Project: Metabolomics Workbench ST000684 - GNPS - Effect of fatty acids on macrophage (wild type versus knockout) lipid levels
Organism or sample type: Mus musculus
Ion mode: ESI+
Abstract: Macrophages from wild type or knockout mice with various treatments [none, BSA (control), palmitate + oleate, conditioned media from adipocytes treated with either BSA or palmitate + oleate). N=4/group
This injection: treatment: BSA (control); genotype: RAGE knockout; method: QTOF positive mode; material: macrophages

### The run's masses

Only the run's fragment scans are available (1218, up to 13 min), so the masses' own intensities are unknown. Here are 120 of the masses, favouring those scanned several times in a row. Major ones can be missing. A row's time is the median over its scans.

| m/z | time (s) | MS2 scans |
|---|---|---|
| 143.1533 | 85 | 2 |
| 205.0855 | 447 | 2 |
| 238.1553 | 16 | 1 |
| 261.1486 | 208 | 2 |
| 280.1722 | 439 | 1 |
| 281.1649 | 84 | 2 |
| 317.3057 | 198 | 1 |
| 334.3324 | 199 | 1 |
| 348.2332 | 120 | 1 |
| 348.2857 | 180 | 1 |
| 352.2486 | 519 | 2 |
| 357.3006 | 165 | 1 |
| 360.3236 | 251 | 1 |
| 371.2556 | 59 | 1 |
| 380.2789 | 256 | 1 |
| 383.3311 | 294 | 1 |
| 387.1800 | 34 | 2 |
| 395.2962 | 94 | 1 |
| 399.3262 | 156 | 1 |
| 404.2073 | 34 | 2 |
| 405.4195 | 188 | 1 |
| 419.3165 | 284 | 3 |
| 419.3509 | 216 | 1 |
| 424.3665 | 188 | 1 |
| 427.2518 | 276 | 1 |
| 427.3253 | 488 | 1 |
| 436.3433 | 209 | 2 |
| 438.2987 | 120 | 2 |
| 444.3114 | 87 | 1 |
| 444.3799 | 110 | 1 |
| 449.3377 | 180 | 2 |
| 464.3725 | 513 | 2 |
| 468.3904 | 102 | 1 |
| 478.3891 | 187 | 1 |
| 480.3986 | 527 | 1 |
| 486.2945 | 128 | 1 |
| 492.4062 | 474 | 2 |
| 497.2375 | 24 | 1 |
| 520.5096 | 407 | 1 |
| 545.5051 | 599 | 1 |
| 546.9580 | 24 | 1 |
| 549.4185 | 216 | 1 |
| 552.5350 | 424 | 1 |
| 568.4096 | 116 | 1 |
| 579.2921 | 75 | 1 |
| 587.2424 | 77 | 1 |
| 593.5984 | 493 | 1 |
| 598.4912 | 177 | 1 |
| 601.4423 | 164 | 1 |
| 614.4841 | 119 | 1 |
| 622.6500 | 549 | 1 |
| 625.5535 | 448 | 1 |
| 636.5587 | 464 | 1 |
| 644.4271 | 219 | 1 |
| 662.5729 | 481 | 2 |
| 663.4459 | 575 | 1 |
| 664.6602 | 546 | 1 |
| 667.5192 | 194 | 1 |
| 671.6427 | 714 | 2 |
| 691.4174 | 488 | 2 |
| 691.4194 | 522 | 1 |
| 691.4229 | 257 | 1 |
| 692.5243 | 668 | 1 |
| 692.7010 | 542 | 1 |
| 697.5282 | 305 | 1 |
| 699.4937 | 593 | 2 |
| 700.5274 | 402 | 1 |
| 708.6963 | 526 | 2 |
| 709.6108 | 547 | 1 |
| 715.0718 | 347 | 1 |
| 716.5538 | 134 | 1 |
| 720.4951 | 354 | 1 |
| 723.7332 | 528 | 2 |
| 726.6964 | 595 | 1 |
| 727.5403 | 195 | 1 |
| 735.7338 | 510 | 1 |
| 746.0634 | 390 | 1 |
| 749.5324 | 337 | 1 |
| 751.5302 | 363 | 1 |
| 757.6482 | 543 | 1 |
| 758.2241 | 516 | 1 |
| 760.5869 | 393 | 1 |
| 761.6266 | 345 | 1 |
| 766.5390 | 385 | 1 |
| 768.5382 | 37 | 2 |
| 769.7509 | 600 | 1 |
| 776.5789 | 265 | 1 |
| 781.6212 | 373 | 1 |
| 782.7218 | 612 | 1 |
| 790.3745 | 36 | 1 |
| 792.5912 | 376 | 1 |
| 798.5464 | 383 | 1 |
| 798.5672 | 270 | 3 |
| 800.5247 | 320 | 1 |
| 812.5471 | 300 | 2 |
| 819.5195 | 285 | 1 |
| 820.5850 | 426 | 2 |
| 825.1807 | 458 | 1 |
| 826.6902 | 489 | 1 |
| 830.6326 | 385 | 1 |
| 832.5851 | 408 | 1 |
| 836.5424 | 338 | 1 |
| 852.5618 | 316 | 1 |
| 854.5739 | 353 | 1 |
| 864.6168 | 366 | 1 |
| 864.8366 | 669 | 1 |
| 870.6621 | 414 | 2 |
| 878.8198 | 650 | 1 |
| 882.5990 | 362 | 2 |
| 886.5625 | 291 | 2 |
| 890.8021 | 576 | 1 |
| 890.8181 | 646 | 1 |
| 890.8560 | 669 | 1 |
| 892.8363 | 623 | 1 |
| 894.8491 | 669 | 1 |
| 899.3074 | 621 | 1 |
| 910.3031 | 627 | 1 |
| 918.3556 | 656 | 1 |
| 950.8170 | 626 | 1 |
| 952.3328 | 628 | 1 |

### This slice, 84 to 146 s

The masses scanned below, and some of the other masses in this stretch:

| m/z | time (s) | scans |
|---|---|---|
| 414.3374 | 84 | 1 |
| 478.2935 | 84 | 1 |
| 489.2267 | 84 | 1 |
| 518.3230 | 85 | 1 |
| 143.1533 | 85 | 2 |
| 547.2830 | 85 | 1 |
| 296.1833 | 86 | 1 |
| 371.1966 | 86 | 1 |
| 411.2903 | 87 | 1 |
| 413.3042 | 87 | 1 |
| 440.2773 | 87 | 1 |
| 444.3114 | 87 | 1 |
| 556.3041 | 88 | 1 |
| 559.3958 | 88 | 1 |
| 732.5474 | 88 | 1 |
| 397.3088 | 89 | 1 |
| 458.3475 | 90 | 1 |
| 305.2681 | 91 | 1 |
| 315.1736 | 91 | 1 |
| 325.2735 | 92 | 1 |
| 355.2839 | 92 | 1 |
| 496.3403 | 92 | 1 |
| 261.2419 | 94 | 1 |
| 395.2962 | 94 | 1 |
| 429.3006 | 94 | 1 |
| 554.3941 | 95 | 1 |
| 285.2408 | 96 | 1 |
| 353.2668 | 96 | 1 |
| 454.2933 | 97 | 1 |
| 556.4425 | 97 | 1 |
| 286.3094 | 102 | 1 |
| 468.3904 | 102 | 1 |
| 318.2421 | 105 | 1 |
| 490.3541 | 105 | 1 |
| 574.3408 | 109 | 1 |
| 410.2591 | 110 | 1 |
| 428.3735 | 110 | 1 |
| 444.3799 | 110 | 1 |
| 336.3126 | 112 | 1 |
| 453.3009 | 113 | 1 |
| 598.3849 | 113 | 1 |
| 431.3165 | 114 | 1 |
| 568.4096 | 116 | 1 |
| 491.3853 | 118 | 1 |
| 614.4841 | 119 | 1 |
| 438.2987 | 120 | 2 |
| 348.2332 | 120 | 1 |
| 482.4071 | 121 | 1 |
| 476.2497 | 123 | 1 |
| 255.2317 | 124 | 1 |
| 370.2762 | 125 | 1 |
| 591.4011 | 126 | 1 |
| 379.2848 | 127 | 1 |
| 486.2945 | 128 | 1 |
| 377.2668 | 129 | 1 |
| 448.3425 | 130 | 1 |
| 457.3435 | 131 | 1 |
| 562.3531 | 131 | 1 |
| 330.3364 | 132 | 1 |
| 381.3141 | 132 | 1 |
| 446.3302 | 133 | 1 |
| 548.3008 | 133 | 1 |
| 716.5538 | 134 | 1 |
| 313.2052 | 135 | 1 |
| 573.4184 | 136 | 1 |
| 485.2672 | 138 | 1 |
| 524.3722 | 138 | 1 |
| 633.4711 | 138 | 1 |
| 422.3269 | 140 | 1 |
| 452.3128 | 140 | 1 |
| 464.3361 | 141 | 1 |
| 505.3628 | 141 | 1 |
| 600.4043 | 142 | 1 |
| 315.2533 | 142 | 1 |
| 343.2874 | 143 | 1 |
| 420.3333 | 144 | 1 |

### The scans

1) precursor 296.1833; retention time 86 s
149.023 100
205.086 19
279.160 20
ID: Peaks explained: 279.160 C16H23O4+, 149.023 C8H5O3+. [M+NH4]+ of C16H22O4; probably Dibutyl phthalate, CCCCOC(=O)c1ccccc1C(=O)OCCCC or a near isomer. Estimated probability 0.90. Class: Benzene and substituted derivatives.
Possible structures for C16H22O4 [M+NH4]+ (probability):
- Dibutyl phthalate, CCCCOC(=O)c1ccccc1C(=O)OCCCC (45%)
- Diisobutyl phthalate, CC(C)COC(=O)c1ccccc1C(=O)OCC(C)C (3%)
- something else (52%)

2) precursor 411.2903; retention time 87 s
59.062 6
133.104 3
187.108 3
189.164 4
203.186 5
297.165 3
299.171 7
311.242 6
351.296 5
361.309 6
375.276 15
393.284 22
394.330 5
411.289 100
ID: Ion formula probably C27H39O3+.

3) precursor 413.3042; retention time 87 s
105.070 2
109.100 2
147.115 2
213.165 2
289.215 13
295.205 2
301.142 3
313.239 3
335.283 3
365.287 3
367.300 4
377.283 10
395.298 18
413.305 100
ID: Losses from the precursor: 2 H2O to 377.283, CH2O2 to 367.300. Assigned ions: 377.283 C27H37O+, 367.300 C26H39O+, 295.205 C21H27O+, 289.215 C19H29O2+. The ion is C27H41O3+.

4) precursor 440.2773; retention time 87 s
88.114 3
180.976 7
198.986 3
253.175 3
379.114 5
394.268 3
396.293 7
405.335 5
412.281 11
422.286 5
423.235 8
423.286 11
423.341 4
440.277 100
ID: Losses from the precursor: CO to 412.281. No confident formula. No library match.

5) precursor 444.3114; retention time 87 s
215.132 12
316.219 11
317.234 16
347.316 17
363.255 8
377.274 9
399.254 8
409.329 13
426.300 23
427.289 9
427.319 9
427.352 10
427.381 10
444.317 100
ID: Losses from the precursor: H2O to 426.300, C2H7N to 399.254. No confident formula. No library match.

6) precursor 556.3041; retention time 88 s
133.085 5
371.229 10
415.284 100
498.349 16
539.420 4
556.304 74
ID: Losses from the precursor: C2H8NO4P to 415.284. Ion formula probably C28H47NO8P+. Estimated probability 0.75. Class: Glycerophospholipids.

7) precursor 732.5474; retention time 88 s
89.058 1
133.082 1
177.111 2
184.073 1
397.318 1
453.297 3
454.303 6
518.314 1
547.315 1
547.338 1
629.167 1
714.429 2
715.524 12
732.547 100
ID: Losses from the precursor: NH3 to 715.524. Ion formula probably C36H78NO13+. The call may need more than this one scan. Estimated probability 0.58.
Possible structures for C36H74O13 [M+NH4]+ (probability):
- CCCCCCCCCCCCOCCOCCOCCOCCOCCOCCOCCOCCOCCOCCOCCOCCO (25%)
- something else (75%)

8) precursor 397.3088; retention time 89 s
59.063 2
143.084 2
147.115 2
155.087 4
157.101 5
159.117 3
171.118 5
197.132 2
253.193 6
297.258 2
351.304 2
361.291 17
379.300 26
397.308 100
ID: Fragment formulas: 379.300 C27H39O+, 361.291 C27H37+, 171.118 C13H15+, 157.101 C12H13+. Ion formula probably C27H41O2+. Estimated probability 0.80. Class: Steroids and steroid derivatives.

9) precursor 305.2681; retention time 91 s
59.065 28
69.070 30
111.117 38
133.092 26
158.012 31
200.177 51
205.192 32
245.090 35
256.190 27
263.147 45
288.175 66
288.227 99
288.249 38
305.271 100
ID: Small ions: 69.070 C5H9+. No confident formula. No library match.

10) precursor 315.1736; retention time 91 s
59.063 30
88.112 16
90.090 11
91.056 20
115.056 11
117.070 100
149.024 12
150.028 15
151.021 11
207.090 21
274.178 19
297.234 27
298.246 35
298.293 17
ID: Ion formula probably C23H23O+. A better scan would help confirm this.

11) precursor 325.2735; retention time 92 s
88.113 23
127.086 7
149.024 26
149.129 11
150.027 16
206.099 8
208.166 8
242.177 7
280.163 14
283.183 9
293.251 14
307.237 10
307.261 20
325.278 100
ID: Losses from the precursor: H2O to 307.261. Small ions: 88.113 C5H14N+. No confident formula. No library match.

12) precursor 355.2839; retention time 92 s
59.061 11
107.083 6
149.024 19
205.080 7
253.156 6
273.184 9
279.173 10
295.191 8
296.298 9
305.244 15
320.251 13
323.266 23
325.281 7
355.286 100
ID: Small ions: 59.061 C2H7N2+. No confident formula. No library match.

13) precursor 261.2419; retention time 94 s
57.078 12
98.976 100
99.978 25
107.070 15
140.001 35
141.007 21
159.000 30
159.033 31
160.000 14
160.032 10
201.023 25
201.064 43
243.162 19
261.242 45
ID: Small ions: 107.070 C4H11O3+. No confident formula. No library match.

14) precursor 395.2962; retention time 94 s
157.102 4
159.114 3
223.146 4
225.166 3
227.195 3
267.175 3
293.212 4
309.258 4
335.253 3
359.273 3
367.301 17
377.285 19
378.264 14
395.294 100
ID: Losses from the precursor: H2O to 377.285, CO to 367.301, 2 H2O to 359.273. Assigned ions: 377.285 C27H37O+, 367.301 C26H39O+, 309.258 C23H33+. Ion formula probably C27H39O2+.

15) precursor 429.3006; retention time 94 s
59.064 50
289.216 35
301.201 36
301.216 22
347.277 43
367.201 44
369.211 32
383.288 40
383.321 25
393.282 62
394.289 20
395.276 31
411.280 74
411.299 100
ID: No confident formula. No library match.

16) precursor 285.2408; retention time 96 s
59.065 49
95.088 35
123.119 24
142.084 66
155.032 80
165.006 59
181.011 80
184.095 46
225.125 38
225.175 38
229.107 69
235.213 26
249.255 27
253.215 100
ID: Losses from the precursor: CH4O to 253.215. No confident formula. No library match.

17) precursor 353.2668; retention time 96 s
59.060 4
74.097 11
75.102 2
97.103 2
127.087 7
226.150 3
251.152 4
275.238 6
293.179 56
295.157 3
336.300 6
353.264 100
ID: Small ions: 74.097 C4H12N+, 59.060 C2H7N2+. No confident formula. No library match.

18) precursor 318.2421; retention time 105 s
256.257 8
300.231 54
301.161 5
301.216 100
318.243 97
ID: Peaks explained: 301.216 C20H29O2+, 300.231 C20H30NO+. The ion is C20H32NO2+. Estimated probability 0.99.

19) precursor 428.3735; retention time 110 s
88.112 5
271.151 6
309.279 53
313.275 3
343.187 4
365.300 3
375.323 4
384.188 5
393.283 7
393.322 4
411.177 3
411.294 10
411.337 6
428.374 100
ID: Fragment formulas: 313.275 C19H37O3+, 309.279 C20H37O2+, 88.112 C5H14N+. The ion is C25H50NO4+. Estimated probability 0.93.

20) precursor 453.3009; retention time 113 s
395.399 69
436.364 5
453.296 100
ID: Ion formula probably C27H42NaO4+. This ion alone may not settle the call.

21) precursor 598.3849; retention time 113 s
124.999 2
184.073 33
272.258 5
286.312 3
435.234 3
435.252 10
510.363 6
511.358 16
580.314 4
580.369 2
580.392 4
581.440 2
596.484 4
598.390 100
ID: Assigned product ions: 435.252 C21H40O7P+, 272.258 C16H34NO2+, 184.073 C5H15NO4P+. Level 3: LPC 24:5 | C32H56NO7P | [M+H]+.

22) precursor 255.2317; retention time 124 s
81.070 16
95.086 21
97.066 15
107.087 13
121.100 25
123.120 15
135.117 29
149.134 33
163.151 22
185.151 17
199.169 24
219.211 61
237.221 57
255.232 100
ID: Assigned product ions: 237.221 C16H29O+, 219.211 C16H27+, 135.117 C10H15+, 121.100 C9H13+. The ion is C16H31O2+. Estimated probability 1.00.

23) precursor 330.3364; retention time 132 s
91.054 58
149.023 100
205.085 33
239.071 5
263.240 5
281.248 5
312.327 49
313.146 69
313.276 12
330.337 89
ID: Losses from the precursor: H2O to 312.327. Ion formula probably C20H44NO2+. Much of the strong signal is not assigned to this ion.

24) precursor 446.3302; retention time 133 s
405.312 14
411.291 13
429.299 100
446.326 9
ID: Losses from the precursor: H2O + NH3 to 411.291. Formula candidates: C27H44NO4+ 0.57. Under C27H44NO4+: fragments: 429.299 C27H41O4+, 411.291 C27H39O3+. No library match.

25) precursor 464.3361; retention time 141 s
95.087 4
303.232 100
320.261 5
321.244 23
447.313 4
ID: Assigned product ions: 321.244 C20H33O3+, 303.232 C20H31O2+, 95.087 C7H11+. The ion is C27H46NO5+. Estimated probability 0.99.
Possible structures for C27H42O5 [M+NH4]+ (probability):
- CC(C)CCCC(C)C1CCC2C(=CC(=O)OC3(C)CCC(O)CC3=O)C(=O)CCC21C (18%)
- something else (82%)

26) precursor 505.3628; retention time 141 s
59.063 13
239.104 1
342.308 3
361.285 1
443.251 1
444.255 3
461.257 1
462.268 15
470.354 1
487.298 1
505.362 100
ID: The ion is C29H49N2O5+. This ion alone may not settle the call.

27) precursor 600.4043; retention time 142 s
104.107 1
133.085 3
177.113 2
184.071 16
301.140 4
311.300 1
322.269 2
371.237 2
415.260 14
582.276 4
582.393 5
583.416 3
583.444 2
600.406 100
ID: Assigned ions: 582.393 C32H57NO6P+, 415.260 C22H40O5P+, 371.237 C20H36O4P+, 301.140 C11H26O7P+. lysophosphatidylcholine; LPC 24:4; C32H58NO7P; [M+H]+.

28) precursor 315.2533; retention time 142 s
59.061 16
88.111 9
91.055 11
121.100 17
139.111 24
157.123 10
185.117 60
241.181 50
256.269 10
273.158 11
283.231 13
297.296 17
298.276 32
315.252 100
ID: Fragment formulas: 241.181 C14H25O3+, 185.117 C10H17O3+, 139.111 C9H15O+, 121.100 C9H13+. [M+H]+ of C18H34O4; best candidate, uncertain: Dibutyl sebacate, CCCCOC(=O)CCCCCCCCC(=O)OCCCC. Estimated probability 0.58. Class: Fatty Acyls.
Possible structures for C18H34O4 [M+H]+ (probability):
- Dibutyl sebacate, CCCCOC(=O)CCCCCCCCC(=O)OCCCC (58%)
- something else (42%)

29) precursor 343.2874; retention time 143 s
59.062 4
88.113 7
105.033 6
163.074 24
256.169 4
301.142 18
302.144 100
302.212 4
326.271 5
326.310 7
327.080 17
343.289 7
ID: Ion formula probably C20H39O4+. A better scan would help confirm this. Much of the strong signal is not assigned to this ion.

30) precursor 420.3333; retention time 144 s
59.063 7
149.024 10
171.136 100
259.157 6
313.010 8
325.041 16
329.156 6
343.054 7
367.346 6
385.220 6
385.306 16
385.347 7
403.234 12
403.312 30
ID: Ion formula probably C22H46NO6+.

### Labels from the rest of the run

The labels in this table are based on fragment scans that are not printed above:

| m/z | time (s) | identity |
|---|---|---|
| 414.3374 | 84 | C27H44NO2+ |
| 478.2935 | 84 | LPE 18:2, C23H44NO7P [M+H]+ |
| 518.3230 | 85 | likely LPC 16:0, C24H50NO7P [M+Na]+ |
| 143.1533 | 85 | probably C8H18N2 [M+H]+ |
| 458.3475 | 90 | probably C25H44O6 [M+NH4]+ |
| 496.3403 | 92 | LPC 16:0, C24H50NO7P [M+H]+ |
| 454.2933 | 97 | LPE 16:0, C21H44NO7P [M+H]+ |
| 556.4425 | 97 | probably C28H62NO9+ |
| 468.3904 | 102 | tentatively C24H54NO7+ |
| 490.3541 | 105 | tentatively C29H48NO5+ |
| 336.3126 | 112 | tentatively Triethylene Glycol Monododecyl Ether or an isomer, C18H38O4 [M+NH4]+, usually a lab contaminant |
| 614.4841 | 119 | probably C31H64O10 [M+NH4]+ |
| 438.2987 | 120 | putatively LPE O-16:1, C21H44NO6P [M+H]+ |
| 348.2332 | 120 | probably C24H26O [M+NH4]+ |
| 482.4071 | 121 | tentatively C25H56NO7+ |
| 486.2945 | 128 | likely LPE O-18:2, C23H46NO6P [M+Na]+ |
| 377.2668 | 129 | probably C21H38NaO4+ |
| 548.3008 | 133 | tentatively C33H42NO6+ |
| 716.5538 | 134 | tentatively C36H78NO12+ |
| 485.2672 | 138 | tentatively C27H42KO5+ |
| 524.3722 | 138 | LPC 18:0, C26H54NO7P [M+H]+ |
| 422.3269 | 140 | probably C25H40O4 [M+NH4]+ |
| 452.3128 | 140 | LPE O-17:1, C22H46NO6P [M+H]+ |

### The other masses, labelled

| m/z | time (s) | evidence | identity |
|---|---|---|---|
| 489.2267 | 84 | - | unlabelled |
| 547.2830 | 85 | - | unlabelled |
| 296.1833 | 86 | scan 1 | likely Dibutyl phthalate or an isomer, C16H22O4 [M+NH4]+, usually a lab contaminant |
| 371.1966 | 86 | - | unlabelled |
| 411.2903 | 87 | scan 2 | tentatively C27H39O3+ |
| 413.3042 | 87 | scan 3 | probably C27H41O3+ |
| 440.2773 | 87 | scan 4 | unlabelled |
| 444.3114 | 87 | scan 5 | unlabelled |
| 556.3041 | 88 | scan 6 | tentatively C28H47NO8P+ |
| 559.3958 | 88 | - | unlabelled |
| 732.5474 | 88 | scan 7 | tentatively C36H78NO13+ |
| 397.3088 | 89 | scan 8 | tentatively C27H41O2+ |
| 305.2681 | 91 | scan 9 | unlabelled |
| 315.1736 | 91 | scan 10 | tentatively C23H23O+ |
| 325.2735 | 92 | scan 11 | unlabelled |
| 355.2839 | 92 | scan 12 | unlabelled |
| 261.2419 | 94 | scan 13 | unlabelled |
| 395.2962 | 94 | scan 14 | tentatively C27H39O2+ |
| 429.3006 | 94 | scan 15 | unlabelled |
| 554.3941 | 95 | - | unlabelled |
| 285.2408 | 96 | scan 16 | unlabelled |
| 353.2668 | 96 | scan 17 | unlabelled |
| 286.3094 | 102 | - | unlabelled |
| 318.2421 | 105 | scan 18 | C20H32NO2+ |
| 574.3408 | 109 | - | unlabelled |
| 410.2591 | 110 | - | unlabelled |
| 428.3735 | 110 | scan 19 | C25H50NO4+ |
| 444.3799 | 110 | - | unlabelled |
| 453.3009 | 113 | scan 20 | tentatively C27H42NaO4+ |
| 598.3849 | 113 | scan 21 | LPC 24:5, C32H56NO7P [M+H]+ |
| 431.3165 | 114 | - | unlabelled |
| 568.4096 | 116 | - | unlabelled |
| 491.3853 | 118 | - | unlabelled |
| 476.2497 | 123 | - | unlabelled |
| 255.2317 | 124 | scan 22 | C16H31O2+ |
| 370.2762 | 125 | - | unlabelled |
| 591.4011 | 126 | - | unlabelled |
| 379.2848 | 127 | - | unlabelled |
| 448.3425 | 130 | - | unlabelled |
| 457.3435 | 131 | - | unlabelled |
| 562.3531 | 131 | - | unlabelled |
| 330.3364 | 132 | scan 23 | tentatively C20H44NO2+ (the spectrum may be mixed) |
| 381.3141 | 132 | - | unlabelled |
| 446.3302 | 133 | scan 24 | unlabelled |
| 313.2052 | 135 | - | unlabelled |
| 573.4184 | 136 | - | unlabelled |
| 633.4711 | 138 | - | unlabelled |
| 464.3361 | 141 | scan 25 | C27H46NO5+ |
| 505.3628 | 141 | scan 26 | probably C29H49N2O5+ |
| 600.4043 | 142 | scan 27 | LPC 24:4, C32H58NO7P [M+H]+ |
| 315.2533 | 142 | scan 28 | tentatively Dibutyl sebacate, C18H34O4 [M+H]+, usually a lab contaminant |
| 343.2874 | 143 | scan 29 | tentatively C20H39O4+ (the spectrum may be mixed) |
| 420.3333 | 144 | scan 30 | tentatively C22H46NO6+ |